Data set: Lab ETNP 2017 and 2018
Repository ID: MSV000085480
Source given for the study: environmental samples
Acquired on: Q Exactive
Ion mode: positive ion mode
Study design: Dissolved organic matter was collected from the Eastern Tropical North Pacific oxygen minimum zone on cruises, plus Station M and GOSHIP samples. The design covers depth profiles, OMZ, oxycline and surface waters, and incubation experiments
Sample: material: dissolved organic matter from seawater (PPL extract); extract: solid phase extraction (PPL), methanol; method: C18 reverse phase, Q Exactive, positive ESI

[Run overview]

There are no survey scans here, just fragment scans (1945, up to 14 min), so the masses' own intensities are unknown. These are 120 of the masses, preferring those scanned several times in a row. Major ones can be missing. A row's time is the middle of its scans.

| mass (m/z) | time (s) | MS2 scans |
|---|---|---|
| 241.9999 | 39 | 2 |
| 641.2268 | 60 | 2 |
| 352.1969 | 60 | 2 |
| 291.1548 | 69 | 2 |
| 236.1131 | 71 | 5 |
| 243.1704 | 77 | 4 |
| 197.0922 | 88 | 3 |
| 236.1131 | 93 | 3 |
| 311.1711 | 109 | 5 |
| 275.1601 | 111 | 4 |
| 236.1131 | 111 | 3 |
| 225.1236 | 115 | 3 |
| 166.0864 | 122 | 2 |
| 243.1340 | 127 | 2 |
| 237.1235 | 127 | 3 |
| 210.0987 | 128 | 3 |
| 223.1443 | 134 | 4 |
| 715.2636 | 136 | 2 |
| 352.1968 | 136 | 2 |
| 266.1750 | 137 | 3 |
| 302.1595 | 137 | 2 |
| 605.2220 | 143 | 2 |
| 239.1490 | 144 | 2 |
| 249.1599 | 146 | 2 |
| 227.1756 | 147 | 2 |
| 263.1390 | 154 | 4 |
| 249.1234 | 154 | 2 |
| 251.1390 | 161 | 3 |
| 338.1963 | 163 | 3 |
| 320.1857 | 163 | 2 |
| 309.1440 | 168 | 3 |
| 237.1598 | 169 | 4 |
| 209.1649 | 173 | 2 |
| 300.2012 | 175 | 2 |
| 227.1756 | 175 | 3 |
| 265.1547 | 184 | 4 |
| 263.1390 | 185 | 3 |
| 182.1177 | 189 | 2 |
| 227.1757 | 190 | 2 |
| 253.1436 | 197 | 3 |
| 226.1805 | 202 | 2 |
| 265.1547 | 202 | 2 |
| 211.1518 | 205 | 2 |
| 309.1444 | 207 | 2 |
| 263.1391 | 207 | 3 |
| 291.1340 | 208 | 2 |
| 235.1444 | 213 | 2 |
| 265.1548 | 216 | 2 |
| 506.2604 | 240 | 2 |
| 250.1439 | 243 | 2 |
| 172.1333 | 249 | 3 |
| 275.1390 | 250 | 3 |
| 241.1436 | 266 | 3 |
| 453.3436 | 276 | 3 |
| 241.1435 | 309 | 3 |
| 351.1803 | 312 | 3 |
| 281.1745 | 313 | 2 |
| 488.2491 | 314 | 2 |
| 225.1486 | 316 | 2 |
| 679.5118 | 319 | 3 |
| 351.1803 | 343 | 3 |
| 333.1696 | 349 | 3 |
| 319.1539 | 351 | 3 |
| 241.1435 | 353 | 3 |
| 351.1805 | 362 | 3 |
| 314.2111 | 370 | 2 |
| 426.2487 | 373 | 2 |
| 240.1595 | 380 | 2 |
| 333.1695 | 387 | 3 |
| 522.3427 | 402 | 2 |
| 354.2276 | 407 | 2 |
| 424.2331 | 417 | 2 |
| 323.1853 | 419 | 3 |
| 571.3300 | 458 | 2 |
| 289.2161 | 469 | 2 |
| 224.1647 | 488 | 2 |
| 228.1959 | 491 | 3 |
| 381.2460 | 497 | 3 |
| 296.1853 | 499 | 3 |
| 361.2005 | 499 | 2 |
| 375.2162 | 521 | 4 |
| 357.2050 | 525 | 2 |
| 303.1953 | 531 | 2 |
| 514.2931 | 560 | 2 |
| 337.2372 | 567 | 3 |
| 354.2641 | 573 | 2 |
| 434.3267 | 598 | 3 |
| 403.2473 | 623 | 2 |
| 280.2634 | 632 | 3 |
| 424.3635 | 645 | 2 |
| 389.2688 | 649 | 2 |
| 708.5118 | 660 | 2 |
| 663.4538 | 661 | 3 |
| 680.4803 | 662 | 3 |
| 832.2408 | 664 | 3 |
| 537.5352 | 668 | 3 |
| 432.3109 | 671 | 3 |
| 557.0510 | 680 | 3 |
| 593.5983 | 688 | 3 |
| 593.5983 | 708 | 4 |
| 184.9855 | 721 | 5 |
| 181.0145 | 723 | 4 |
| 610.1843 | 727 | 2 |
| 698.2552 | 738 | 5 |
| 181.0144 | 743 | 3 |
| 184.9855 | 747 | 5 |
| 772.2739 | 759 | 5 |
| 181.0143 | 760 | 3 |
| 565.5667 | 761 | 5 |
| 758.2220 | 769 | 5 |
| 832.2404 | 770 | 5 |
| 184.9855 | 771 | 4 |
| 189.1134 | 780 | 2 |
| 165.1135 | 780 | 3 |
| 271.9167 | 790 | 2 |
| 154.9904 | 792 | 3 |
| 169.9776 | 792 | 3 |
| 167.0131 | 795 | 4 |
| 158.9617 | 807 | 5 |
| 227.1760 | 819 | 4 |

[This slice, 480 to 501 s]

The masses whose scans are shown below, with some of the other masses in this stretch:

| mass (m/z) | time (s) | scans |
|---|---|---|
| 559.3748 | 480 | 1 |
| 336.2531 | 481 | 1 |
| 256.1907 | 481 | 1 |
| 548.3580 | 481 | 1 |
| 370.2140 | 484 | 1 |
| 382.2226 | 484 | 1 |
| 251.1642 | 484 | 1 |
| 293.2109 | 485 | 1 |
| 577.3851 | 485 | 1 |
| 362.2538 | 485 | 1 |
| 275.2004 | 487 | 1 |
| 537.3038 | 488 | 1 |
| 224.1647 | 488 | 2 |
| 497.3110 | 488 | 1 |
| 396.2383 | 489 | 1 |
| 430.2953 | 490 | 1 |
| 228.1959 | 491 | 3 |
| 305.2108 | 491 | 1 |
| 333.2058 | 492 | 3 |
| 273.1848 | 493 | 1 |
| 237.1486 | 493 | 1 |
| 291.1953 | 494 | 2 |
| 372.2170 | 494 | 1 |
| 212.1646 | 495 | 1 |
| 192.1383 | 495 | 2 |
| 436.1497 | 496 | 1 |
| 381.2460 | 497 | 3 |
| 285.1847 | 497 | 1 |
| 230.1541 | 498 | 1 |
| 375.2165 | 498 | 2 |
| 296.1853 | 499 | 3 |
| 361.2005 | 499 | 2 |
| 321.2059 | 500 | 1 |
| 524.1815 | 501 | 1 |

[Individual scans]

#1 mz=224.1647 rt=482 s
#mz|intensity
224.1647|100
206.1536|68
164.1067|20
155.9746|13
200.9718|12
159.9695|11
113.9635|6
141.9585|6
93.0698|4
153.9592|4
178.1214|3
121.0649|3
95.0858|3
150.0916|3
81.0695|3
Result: C13H22NO2+; most likely C13H21NO2 as [M+H]+. No structure assigned. Estimated probability 0.84.
Peak assignments:
- 224.1647 C13H22NO2+ precursor
- 206.1536 C13H20NO+
- 164.1067 C10H14NO+
- 121.0649 C8H9O+
- 95.0858 C7H11+
- 93.0698 C7H9+

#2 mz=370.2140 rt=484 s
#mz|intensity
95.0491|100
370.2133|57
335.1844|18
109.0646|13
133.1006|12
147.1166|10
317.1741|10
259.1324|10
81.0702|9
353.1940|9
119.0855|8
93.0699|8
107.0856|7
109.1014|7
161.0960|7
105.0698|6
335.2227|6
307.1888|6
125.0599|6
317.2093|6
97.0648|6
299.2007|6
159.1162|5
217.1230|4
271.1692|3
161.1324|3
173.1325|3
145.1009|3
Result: By mass alone: 147.1166 C11H15+, 125.0599 C7H9O2+, 119.0855 C9H11+, 109.1014 C8H13+, 109.0646 C7H9O+, 107.0856 C8H11+, 105.0698 C8H9+, 97.0648 C6H9O+, 95.0491 C6H7O+, 93.0699 C7H9+, 81.0702 C6H9+. Ranked ion formulas (unconfirmed): C21H28N3O3+, score 0.10. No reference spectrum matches.

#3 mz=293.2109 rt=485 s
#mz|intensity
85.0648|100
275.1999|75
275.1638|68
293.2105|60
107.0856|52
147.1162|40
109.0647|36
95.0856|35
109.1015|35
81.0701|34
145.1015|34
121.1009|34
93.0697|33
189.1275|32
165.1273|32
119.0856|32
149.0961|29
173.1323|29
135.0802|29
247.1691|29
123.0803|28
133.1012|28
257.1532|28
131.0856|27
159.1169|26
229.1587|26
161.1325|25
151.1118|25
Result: Ion formula C18H29O3+; adduct and structure open. Estimated probability 0.99.
Peak assignments:
- 293.2105 C18H29O3+ precursor
- 275.1999 C18H27O2+
- 247.1691 C16H23O2+
- 229.1587 C16H21O+
- 189.1275 C13H17O+
- 173.1323 C13H17+
- 165.1273 C11H17O+
- 161.1325 C12H17+
- 151.1118 C10H15O+
- 149.0961 C10H13O+
- 147.1162 C11H15+
- 135.0802 C9H11O+
- 131.0856 C10H11+
- 123.0803 C8H11O+
- 119.0856 C9H11+
- 109.1015 C8H13+
- 109.0647 C7H9O+
- 107.0856 C8H11+
- 95.0856 C7H11+
- 93.0697 C7H9+
- 85.0648 C5H9O+
- 81.0701 C6H9+

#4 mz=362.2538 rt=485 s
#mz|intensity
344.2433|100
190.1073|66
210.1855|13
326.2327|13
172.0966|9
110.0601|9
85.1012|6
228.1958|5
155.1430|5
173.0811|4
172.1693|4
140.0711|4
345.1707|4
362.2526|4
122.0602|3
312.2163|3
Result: C18H36NO6+; most likely C18H35NO6 as [M+H]+. No structure assigned. Estimated probability 0.98.
Peak assignments:
- 362.2526 C18H36NO6+ precursor
- 344.2433 C18H34NO5+
- 326.2327 C18H32NO4+
- 228.1958 C13H26NO2+
- 210.1855 C13H24NO+
- 190.1073 C8H16NO4+
- 173.0811 C8H13O4+
- 172.1693 C10H22NO+
- 172.0966 C8H14NO3+
- 155.1430 C10H19O+
- 110.0601 C6H8NO+
- 85.1012 C6H13+

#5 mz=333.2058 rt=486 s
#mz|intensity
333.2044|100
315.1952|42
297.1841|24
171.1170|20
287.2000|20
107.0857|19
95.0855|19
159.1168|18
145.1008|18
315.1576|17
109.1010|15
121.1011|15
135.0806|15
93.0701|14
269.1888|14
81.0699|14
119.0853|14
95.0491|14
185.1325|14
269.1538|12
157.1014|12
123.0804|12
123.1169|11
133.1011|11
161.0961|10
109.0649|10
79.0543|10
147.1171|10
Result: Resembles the [M+H-H2O]+ spectrum of 7-hydroxy-10-(hydroxymethyl)-4,8,11,15-tetramethylbicyclo[11.2.0]pentadeca-4,8,14-trien-6-one (CC1=CC(=O)C(O)C(C)=CC(CO)C(C)CC2C=C(C)C2CC1, m/z 301.2162); the precursor differs by +O2. That gives C20H29O4+. The formula is firmer than the structure.
Peak assignments:
- 333.2044 C20H29O4+ precursor
- 315.1952 C20H27O3+
- 297.1841 C20H25O2+
- 287.2000 C19H27O2+
- 269.1538 C18H21O2+
- 185.1325 C14H17+
- 171.1170 C13H15+
- 161.0961 C11H13O+
- 157.1014 C12H13+
- 147.1171 C11H15+
- 135.0806 C9H11O+
- 123.1169 C9H15+
- 119.0853 C9H11+
- 109.1010 C8H13+
- 107.0857 C8H11+
- 95.0855 C7H11+
- 93.0701 C7H9+
- 81.0699 C6H9+
- 79.0543 C6H7+

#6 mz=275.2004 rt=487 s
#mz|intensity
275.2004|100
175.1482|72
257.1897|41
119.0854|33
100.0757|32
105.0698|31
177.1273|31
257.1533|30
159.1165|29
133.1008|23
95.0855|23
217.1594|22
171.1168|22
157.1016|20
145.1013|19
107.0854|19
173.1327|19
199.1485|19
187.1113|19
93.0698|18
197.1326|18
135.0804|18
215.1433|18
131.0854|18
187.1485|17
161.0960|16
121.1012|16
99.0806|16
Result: Ion formula C18H27O2+; adduct and structure open. Estimated probability 1.00.
Peak assignments:
- 275.2004 C18H27O2+ precursor
- 257.1897 C18H25O+
- 217.1594 C15H21O+
- 215.1433 C15H19O+
- 199.1485 C15H19+
- 197.1326 C15H17+
- 187.1485 C14H19+
- 187.1113 C13H15O+
- 177.1273 C12H17O+
- 175.1482 C13H19+
- 173.1327 C13H17+
- 171.1168 C13H15+
- 161.0960 C11H13O+
- 157.1016 C12H13+
- 135.0804 C9H11O+
- 131.0854 C10H11+
- 119.0854 C9H11+
- 107.0854 C8H11+
- 105.0698 C8H9+
- 99.0806 C6H11O+
- 95.0855 C7H11+
- 93.0698 C7H9+

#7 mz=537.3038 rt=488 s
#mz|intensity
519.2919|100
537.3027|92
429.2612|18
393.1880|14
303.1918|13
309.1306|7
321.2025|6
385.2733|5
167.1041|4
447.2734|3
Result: C27H46NaO9+; most likely C27H46O9 as [M+Na]+. No structure assigned. Estimated probability 0.99.
Peak assignments:
- 537.3027 C27H46NaO9+ precursor
- 519.2919 C27H44NaO8+
- 429.2612 C24H38NaO5+
- 393.1880 C19H30NaO7+
- 385.2733 C25H37O3+
- 321.2025 C17H30NaO4+
- 309.1306 C14H22NaO6+
- 303.1918 C17H28NaO3+

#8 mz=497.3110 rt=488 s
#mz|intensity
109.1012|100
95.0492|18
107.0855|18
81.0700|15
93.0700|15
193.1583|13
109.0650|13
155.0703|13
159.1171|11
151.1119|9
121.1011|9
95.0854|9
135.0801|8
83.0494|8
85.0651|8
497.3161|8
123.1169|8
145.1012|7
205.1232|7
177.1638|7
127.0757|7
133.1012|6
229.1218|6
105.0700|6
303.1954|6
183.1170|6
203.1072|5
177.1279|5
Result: C27H45O8+; most likely C27H44O8 as [M+H]+. No structure assigned. Estimated probability 0.85.
Peak assignments:
- 497.3161 C27H45O8+ precursor
- 303.1954 C19H27O3+
- 229.1218 C15H17O2+
- 205.1232 C13H17O2+
- 203.1072 C13H15O2+
- 193.1583 C13H21O+
- 183.1170 C14H15+
- 177.1638 C13H21+
- 177.1279 C12H17O+
- 155.0703 C8H11O3+
- 151.1119 C10H15O+
- 135.0801 C9H11O+
- 127.0757 C7H11O2+
- 123.1169 C9H15+
- 109.1012 C8H13+
- 109.0650 C7H9O+
- 107.0855 C8H11+
- 105.0700 C8H9+
- 95.0854 C7H11+
- 95.0492 C6H7O+
- 93.0700 C7H9+
- 85.0651 C5H9O+
- 83.0494 C5H7O+
- 81.0700 C6H9+

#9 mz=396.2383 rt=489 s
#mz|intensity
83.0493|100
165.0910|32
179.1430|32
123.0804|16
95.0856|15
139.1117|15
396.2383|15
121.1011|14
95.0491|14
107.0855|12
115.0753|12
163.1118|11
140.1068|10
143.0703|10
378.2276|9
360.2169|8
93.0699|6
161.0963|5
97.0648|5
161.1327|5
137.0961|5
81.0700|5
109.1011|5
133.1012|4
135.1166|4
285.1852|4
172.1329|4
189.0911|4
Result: Ion formula C21H34NO6+; adduct and structure open. Estimated probability 1.00.
Peak assignments:
- 396.2383 C21H34NO6+ precursor
- 378.2276 C21H32NO5+
- 360.2169 C21H30NO4+
- 285.1852 C19H25O2+
- 179.1430 C12H19O+
- 165.0910 C10H13O2+
- 163.1118 C11H15O+
- 161.1327 C12H17+
- 161.0963 C11H13O+
- 143.0703 C7H11O3+
- 140.1068 C8H14NO+
- 139.1117 C9H15O+
- 137.0961 C9H13O+
- 135.1166 C10H15+
- 123.0804 C8H11O+
- 115.0753 C6H11O2+
- 109.1011 C8H13+
- 107.0855 C8H11+
- 97.0648 C6H9O+
- 95.0856 C7H11+
- 95.0491 C6H7O+
- 93.0699 C7H9+
- 83.0493 C5H7O+
- 81.0700 C6H9+

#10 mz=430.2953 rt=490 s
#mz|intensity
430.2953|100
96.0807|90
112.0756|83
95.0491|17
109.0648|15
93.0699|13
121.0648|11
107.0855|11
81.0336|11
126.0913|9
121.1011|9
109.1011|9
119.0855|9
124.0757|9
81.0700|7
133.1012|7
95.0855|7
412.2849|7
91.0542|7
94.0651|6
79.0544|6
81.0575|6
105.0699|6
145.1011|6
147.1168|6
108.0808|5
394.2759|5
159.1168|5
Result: Ion formula C26H40NO4+; adduct and structure open. Estimated probability 1.00.
Peak assignments:
- 430.2953 C26H40NO4+ precursor
- 412.2849 C26H38NO3+
- 147.1168 C11H15+
- 126.0913 C7H12NO+
- 124.0757 C7H10NO+
- 121.0648 C8H9O+
- 119.0855 C9H11+
- 112.0756 C6H10NO+
- 109.1011 C8H13+
- 109.0648 C7H9O+
- 108.0808 C7H10N+
- 107.0855 C8H11+
- 105.0699 C8H9+
- 96.0807 C6H10N+
- 95.0855 C7H11+
- 95.0491 C6H7O+
- 94.0651 C6H8N+
- 93.0699 C7H9+
- 91.0542 C7H7+
- 81.0700 C6H9+
- 81.0336 C5H5O+
- 79.0544 C6H7+

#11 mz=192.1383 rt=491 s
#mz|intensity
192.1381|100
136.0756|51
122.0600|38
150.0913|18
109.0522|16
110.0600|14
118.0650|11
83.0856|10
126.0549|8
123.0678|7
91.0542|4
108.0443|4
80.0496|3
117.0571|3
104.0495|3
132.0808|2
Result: C12H18NO+; most likely C12H17NO as [M+H]+. No structure assigned. Estimated probability 0.88.
Peak assignments:
- 192.1381 C12H18NO+ precursor
- 150.0913 C9H12NO+
- 136.0756 C8H10NO+
- 123.0678 C7H9NO+•
- 122.0600 C7H8NO+
- 118.0650 C8H8N+
- 110.0600 C6H8NO+
- 109.0522 C6H7NO+•
- 108.0443 C6H6NO+
- 104.0495 C7H6N+
- 91.0542 C7H7+
- 83.0856 C6H11+
- 80.0496 C5H6N+

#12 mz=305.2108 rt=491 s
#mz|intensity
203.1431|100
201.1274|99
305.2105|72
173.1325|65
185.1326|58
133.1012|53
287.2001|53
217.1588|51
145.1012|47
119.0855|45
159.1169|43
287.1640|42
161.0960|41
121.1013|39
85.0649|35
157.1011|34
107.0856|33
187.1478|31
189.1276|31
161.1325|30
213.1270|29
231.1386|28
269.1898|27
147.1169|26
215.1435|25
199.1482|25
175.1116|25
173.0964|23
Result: Ion formula C19H29O3+; adduct and structure open. Estimated probability 1.00.
Peak assignments:
- 305.2105 C19H29O3+ precursor
- 287.2001 C19H27O2+
- 269.1898 C19H25O+
- 231.1386 C15H19O2+
- 217.1588 C15H21O+
- 215.1435 C15H19O+
- 203.1431 C14H19O+
- 201.1274 C14H17O+
- 199.1482 C15H19+
- 189.1276 C13H17O+
- 187.1478 C14H19+
- 185.1326 C14H17+
- 175.1116 C12H15O+
- 173.1325 C13H17+
- 173.0964 C12H13O+
- 161.1325 C12H17+
- 161.0960 C11H13O+
- 157.1011 C12H13+
- 147.1169 C11H15+
- 119.0855 C9H11+
- 107.0856 C8H11+
- 85.0649 C5H9O+

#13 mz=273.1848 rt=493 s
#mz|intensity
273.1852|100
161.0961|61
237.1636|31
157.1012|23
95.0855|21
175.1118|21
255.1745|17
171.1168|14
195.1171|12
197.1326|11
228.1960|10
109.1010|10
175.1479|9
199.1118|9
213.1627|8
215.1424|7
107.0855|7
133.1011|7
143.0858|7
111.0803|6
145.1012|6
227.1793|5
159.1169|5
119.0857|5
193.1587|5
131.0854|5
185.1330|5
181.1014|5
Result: Ion formula C18H25O2+; adduct and structure open. Estimated probability 1.00.
Peak assignments:
- 273.1852 C18H25O2+ precursor
- 255.1745 C18H23O+
- 237.1636 C18H21+
- 227.1793 C17H23+
- 215.1424 C15H19O+
- 199.1118 C14H15O+
- 197.1326 C15H17+
- 195.1171 C15H15+
- 193.1587 C13H21O+
- 185.1330 C14H17+
- 175.1479 C13H19+
- 175.1118 C12H15O+
- 171.1168 C13H15+
- 161.0961 C11H13O+
- 157.1012 C12H13+
- 143.0858 C11H11+
- 131.0854 C10H11+
- 119.0857 C9H11+
- 111.0803 C7H11O+
- 109.1010 C8H13+
- 107.0855 C8H11+
- 95.0855 C7H11+

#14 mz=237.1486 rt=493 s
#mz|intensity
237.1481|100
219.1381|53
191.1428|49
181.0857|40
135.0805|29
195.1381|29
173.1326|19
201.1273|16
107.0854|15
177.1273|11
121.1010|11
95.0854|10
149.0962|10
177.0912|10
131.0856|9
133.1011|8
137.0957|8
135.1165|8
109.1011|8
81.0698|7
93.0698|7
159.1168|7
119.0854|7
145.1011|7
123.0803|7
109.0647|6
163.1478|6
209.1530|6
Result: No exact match. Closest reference: Terrecyclic Acid, C=C1C(=O)CC2C3CCC(C(=O)O)C12CC3(C)C ([M+H]+ 249.1485), shifted by -12.0000 (-C). Formula C14H20O3, [M+H]+. The link is tentative.
Peak assignments:
- 237.1481 C14H21O3+ precursor
- 219.1381 C14H19O2+
- 209.1530 C13H21O2+
- 201.1273 C14H17O+
- 195.1381 C12H19O2+
- 191.1428 C13H19O+
- 181.0857 C10H13O3+
- 177.1273 C12H17O+
- 177.0912 C11H13O2+
- 173.1326 C13H17+
- 163.1478 C12H19+
- 149.0962 C10H13O+
- 135.1165 C10H15+
- 135.0805 C9H11O+
- 131.0856 C10H11+
- 123.0803 C8H11O+
- 119.0854 C9H11+
- 109.1011 C8H13+
- 109.0647 C7H9O+
- 107.0854 C8H11+
- 95.0854 C7H11+
- 93.0698 C7H9+
- 81.0698 C6H9+

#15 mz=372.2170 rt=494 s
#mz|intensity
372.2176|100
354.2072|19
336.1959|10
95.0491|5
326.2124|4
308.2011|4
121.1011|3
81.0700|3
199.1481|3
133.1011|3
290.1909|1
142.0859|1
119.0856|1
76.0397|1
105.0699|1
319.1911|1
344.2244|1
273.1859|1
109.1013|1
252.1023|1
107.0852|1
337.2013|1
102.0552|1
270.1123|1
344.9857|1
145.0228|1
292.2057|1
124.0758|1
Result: Ion formula C22H30NO4+; adduct and structure open. Estimated probability 1.00.
Peak assignments:
- 372.2176 C22H30NO4+ precursor
- 354.2072 C22H28NO3+
- 336.1959 C22H26NO2+
- 326.2124 C21H28NO2+
- 319.1911 C19H27O4+
- 308.2011 C21H26NO+
- 292.2057 C21H26N+
- 290.1909 C21H24N+
- 273.1859 C18H25O2+
- 270.1123 C16H16NO3+
- 199.1481 C15H19+
- 142.0859 C7H12NO2+
- 124.0758 C7H10NO+
- 119.0856 C9H11+
- 109.1013 C8H13+
- 107.0852 C8H11+
- 105.0699 C8H9+
- 102.0552 C4H8NO2+
- 95.0491 C6H7O+
- 81.0700 C6H9+
- 76.0397 C2H6NO2+

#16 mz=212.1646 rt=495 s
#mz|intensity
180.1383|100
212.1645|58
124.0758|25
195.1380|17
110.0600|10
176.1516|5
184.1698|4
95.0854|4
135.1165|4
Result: Ion formula C12H22NO2+; adduct and structure open. Estimated probability 1.00.
Peak assignments:
- 212.1645 C12H22NO2+ precursor
- 195.1380 C12H19O2+
- 184.1698 C11H22NO+
- 180.1383 C11H18NO+
- 124.0758 C7H10NO+
- 110.0600 C6H8NO+
- 95.0854 C7H11+

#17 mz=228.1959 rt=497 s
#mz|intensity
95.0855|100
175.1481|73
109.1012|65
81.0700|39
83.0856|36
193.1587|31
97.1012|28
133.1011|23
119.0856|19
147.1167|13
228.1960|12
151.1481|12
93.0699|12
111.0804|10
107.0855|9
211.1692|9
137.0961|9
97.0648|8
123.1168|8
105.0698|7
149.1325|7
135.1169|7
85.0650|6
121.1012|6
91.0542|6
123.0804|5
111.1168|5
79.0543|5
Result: Ion formula C13H26NO2+; adduct and structure open. Estimated probability 1.00. Likely class: Fatty Acyls.
Peak assignments:
- 228.1960 C13H26NO2+ precursor
- 211.1692 C13H23O2+
- 193.1587 C13H21O+
- 175.1481 C13H19+
- 151.1481 C11H19+
- 149.1325 C11H17+
- 147.1167 C11H15+
- 135.1169 C10H15+
- 123.1168 C9H15+
- 123.0804 C8H11O+
- 119.0856 C9H11+
- 111.1168 C8H15+
- 111.0804 C7H11O+
- 109.1012 C8H13+
- 107.0855 C8H11+
- 105.0698 C8H9+
- 97.1012 C7H13+
- 97.0648 C6H9O+
- 95.0855 C7H11+
- 93.0699 C7H9+
- 91.0542 C7H7+
- 85.0650 C5H9O+
- 83.0856 C6H11+
- 81.0700 C6H9+
- 79.0543 C6H7+

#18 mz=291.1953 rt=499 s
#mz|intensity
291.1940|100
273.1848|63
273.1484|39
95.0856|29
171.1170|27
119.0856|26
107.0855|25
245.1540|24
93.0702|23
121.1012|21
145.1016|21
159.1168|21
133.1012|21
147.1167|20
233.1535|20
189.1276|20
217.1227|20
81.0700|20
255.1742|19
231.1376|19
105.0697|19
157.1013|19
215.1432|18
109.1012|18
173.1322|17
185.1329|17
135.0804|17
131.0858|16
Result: Ion formula C18H27O3+; adduct and structure open. Estimated probability 0.99.
Peak assignments:
- 291.1940 C18H27O3+ precursor
- 273.1848 C18H25O2+
- 255.1742 C18H23O+
- 245.1540 C16H21O2+
- 233.1535 C15H21O2+
- 231.1376 C15H19O2+
- 217.1227 C14H17O2+
- 215.1432 C15H19O+
- 189.1276 C13H17O+
- 185.1329 C14H17+
- 173.1322 C13H17+
- 171.1170 C13H15+
- 157.1013 C12H13+
- 147.1167 C11H15+
- 135.0804 C9H11O+
- 131.0858 C10H11+
- 119.0856 C9H11+
- 109.1012 C8H13+
- 107.0855 C8H11+
- 105.0697 C8H9+
- 95.0856 C7H11+
- 93.0702 C7H9+
- 81.0700 C6H9+
Chance of each structure for C18H26O3 [M+H]+:
- 15,16-bisnor-13-oxo-8(17),11Elabdadien-19-oic acid, C=C1CCC2C(C)(C(=O)O)CCCC2(C)C1C=CC(C)=O: 19%
- CC(C=O)=CCCC(C)CC=CC=CC1CC(=O)OC1C: 4%
- Ecklonialactone A, CCC1OC(=O)CCCCC=CCC=CC2C1CC1OC12: 3%
- other: 74%

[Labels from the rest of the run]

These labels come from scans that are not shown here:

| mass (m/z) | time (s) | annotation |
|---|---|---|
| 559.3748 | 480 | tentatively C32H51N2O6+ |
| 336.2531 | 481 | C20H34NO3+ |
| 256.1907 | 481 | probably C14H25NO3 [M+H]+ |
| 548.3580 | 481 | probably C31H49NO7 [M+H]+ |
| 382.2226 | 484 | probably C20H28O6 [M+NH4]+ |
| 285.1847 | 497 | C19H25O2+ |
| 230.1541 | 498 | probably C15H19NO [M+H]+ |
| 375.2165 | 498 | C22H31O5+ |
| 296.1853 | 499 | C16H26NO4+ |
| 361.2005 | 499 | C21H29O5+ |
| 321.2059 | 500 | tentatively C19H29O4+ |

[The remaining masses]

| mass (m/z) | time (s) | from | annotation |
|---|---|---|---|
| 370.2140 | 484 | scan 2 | unknown |
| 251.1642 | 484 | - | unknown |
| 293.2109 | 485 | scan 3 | C18H29O3+ |
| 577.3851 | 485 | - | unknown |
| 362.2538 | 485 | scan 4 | probably C18H35NO6 [M+H]+ |
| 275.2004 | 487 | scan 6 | C18H27O2+ |
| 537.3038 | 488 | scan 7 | probably C27H46O9 [M+Na]+ |
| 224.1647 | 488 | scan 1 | probably C13H21NO2 [M+H]+ |
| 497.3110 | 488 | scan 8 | probably C27H44O8 [M+H]+ |
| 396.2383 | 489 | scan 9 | C21H34NO6+ |
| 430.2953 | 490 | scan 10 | C26H40NO4+ |
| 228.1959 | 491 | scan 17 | C13H26NO2+ |
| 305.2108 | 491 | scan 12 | C19H29O3+ |
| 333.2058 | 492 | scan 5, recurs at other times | C20H29O4+ (perhaps background, or a peak's tail) |
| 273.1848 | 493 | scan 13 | C18H25O2+ |
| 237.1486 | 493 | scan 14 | probably C14H20O3 [M+H]+ |
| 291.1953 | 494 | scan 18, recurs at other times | C18H27O3+ (perhaps background, or a peak's tail) |
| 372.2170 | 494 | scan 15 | C22H30NO4+ |
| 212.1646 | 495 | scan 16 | C12H22NO2+ |
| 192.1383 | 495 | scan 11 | probably C12H17NO [M+H]+ |
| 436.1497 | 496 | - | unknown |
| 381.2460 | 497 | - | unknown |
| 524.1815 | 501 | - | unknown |